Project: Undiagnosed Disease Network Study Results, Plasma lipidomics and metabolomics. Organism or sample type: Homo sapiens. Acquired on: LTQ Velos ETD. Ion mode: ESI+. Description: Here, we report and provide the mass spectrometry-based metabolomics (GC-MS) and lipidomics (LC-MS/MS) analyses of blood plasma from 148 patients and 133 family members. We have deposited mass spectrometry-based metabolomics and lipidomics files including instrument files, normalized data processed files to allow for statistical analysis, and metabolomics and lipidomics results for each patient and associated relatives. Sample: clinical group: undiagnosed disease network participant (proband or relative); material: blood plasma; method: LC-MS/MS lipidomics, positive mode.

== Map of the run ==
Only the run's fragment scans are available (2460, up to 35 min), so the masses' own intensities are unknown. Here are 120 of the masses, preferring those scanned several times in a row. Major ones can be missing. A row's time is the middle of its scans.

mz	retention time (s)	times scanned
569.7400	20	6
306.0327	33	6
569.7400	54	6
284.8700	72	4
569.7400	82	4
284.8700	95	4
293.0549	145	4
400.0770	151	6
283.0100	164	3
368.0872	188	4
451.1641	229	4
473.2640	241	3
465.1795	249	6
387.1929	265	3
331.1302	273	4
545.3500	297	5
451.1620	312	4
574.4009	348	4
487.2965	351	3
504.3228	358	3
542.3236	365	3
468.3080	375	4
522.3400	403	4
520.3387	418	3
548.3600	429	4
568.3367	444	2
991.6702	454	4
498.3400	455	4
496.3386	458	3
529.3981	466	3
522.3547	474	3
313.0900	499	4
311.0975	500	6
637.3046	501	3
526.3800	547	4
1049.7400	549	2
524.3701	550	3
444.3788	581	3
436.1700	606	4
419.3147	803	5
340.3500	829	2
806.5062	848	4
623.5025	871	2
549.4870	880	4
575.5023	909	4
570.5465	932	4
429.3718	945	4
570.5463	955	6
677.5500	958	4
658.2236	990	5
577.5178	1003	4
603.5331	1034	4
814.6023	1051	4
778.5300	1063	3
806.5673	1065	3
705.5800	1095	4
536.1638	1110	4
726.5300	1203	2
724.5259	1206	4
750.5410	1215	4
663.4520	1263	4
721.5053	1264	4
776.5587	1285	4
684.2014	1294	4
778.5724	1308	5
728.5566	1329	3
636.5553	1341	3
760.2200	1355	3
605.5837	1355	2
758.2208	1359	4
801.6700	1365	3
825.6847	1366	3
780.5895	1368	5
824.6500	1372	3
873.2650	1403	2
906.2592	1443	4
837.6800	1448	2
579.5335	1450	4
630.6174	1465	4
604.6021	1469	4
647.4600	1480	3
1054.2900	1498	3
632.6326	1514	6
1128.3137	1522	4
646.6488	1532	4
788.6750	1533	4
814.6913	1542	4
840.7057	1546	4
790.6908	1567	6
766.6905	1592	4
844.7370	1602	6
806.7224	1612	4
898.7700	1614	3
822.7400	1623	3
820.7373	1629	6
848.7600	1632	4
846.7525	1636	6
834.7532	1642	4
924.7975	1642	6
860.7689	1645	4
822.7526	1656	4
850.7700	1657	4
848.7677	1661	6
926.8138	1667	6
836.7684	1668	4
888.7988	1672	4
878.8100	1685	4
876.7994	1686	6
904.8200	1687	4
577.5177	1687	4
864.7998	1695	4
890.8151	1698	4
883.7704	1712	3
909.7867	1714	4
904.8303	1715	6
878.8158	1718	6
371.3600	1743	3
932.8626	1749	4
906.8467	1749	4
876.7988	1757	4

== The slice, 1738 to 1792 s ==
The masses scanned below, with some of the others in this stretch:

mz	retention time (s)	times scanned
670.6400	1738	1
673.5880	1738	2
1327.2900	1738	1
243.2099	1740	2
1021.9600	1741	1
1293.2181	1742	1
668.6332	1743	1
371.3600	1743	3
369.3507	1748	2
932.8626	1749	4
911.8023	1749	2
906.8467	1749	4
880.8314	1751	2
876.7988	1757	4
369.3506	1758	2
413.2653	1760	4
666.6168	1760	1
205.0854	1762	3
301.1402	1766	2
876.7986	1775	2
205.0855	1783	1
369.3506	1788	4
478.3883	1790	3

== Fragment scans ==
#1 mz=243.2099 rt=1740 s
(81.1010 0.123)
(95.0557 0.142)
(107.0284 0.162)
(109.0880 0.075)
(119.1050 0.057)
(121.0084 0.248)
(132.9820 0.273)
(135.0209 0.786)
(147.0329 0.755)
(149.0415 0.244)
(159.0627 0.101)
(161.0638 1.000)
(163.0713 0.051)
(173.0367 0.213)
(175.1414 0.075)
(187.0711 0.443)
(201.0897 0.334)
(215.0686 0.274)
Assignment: Composition C18H27+; not identified further. This scan alone may not settle the call. Some main peaks are unassigned, so the spectrum may be mixed.

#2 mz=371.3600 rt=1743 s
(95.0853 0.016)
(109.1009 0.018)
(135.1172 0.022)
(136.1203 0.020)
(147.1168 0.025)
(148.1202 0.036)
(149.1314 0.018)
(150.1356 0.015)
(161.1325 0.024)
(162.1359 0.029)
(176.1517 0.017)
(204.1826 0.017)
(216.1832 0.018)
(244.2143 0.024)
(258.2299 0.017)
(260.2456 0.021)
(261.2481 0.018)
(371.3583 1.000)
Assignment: Small ions: 161.1325 C12H17+, 147.1168 C11H15+, 135.1172 C10H15+, 109.1009 C8H13+, 95.0853 C7H11+. No formula scored well. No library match.

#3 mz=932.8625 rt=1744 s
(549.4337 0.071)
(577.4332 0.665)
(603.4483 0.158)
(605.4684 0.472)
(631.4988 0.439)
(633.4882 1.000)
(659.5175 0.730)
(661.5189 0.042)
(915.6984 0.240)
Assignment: Best ion formula, uncertain: C59H114NO6+. Some main peaks are unassigned, so the spectrum may be mixed.

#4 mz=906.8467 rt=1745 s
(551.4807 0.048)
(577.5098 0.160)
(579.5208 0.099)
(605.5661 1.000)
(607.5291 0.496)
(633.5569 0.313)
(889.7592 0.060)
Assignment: Best ion formula, uncertain: C57H112NO6+.

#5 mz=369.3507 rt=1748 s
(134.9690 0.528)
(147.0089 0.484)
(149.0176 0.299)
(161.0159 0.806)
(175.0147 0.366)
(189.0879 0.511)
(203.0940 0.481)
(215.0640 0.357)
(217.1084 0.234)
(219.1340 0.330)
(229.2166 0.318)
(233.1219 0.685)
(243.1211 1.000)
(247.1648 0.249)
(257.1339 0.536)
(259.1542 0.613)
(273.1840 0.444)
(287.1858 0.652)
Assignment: Composition C27H45+; not identified further. This scan alone may not settle the call. Some main peaks are unassigned, so the spectrum may be mixed.

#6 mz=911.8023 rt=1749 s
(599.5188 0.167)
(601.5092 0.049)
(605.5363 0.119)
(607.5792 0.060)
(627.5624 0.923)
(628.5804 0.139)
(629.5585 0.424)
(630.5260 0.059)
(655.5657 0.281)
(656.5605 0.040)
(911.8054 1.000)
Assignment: Composition C57H108NaO6+; not identified further. This scan alone may not settle the call.

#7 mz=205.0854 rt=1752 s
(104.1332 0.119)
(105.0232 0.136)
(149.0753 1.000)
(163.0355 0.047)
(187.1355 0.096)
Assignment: Best ion formula, uncertain: C12H13O3+. This scan alone may not settle the call. Some main peaks are unassigned, so the spectrum may be mixed.

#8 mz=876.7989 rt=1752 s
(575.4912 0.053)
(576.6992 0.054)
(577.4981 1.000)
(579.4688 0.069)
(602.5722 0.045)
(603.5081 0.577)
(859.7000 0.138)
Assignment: Best ion formula, uncertain: C55H106NO6+. Some main peaks are unassigned, so the spectrum may be mixed.

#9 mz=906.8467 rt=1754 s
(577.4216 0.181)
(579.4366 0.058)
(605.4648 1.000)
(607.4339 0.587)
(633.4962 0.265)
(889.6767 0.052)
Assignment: Best ion formula, uncertain: C57H112NO6+. Some main peaks are unassigned, so the spectrum may be mixed.

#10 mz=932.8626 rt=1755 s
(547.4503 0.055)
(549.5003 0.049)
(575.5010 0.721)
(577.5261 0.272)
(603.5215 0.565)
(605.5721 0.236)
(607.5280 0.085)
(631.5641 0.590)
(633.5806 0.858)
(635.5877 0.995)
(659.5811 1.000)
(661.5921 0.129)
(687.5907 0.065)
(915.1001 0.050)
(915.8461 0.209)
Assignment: Composition C59H114NO6+; not identified further. Likely class: Glycerolipids.
Peak assignments:
  m/z 575.5010 C37H67O4+
  m/z 603.5215 C38H69NO4+•
  m/z 607.5280 C38H71O5+
  m/z 631.5641 C41H75O4+
  m/z 633.5806 C41H77O4+

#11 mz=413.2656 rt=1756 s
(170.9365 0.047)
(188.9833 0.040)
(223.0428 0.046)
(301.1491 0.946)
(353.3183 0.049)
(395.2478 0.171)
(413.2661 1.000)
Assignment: Best ion formula, uncertain: C24H38NaO4+. This scan alone may not settle the call.

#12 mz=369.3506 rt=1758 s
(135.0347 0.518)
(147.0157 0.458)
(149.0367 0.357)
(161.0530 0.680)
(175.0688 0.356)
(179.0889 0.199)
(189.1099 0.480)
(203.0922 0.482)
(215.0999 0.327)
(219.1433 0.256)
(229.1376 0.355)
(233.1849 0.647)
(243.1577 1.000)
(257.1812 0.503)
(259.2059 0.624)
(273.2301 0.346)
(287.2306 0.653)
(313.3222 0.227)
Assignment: Composition C27H45+; not identified further. This scan alone may not settle the call. Some main peaks are unassigned, so the spectrum may be mixed.

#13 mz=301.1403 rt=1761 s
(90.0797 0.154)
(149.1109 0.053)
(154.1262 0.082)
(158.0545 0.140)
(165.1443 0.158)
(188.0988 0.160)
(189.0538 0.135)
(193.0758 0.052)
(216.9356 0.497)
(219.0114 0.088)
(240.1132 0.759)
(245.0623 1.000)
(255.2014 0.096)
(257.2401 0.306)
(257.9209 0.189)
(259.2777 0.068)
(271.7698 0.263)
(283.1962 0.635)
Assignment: Best ion formula, uncertain: C16H22NaO4+. This scan alone may not settle the call.

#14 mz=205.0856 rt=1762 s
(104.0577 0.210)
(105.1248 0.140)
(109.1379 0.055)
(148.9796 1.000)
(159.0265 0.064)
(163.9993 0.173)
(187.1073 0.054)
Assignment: Best ion formula, uncertain: C12H13O3+. This scan alone may not settle the call. Some main peaks are unassigned, so the spectrum may be mixed.

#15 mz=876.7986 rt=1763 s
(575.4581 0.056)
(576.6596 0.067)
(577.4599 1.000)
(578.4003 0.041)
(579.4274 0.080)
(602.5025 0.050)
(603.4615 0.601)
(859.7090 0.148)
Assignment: Best ion formula, uncertain: C55H106NO6+. This scan alone may not settle the call. Some main peaks are unassigned, so the spectrum may be mixed.

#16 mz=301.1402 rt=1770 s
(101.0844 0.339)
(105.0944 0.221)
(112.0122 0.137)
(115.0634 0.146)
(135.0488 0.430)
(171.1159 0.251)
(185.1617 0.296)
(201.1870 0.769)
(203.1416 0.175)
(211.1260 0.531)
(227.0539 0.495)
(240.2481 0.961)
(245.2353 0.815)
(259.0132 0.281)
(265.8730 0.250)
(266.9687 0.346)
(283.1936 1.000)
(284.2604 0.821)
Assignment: Best ion formula, uncertain: C16H22NaO4+. This scan alone may not settle the call.

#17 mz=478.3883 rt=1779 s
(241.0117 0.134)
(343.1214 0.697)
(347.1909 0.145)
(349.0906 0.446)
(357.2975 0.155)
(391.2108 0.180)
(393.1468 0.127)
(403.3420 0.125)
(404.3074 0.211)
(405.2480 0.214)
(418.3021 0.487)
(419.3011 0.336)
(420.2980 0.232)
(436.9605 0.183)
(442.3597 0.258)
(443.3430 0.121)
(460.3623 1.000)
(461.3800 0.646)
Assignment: Best ion formula, uncertain: C29H52NO4+. Some main peaks are unassigned, so the spectrum may be mixed.

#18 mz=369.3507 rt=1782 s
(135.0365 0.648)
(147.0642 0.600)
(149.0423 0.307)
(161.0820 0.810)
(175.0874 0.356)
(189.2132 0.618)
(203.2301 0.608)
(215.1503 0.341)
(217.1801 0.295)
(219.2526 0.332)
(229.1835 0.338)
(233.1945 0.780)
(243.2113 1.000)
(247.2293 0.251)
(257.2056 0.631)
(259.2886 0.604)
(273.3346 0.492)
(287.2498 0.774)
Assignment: Best ion formula, uncertain: C27H45+. Some main peaks are unassigned, so the spectrum may be mixed.

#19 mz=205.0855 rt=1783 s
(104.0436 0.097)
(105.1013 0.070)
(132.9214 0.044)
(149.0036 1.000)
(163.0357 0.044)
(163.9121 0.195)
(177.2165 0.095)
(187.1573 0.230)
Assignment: Best ion formula, uncertain: C12H13O3+. This scan alone may not settle the call. Some main peaks are unassigned, so the spectrum may be mixed.

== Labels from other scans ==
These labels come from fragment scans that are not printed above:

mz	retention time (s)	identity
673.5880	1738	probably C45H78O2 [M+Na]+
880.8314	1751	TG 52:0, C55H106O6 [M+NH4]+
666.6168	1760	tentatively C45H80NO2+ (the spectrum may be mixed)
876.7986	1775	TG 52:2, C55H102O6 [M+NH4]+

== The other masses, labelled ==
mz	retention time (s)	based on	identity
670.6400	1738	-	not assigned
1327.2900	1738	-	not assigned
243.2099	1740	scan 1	probably C18H27+ (the spectrum may be mixed)
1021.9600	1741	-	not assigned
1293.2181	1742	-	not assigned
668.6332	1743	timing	probably [M+NH4]+ of the molecule that gives 673.5880 (C45H78O2)
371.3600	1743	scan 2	not assigned
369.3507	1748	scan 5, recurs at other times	probably C27H45+ (the spectrum may be mixed) (perhaps background, or a peak's tail)
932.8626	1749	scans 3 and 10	tentatively C59H114NO6+ (the spectrum may be mixed)
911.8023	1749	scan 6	probably C57H108NaO6+
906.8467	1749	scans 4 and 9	tentatively C57H112NO6+
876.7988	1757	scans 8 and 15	tentatively C55H106NO6+ (the spectrum may be mixed)
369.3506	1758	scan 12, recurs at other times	probably C27H45+ (the spectrum may be mixed) (perhaps background, or a peak's tail)
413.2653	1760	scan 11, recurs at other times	tentatively C24H38NaO4+ (perhaps background, or a peak's tail)
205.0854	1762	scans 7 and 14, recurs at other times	tentatively C12H13O3+ (the spectrum may be mixed) (perhaps background, or a peak's tail)
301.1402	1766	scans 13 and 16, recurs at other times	tentatively C16H22NaO4+ (perhaps background, or a peak's tail)
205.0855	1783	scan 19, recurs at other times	tentatively C12H13O3+ (the spectrum may be mixed) (perhaps background, or a peak's tail)
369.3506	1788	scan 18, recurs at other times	tentatively C27H45+ (the spectrum may be mixed) (perhaps background, or a peak's tail)
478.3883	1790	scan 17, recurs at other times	tentatively C29H52NO4+ (the spectrum may be mixed) (perhaps background, or a peak's tail)

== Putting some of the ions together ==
- At 1738 s, 2 masses probably come from one molecule, C45H78O2: 673.5880 [M+Na]+ and 668.6332 [M+NH4]+.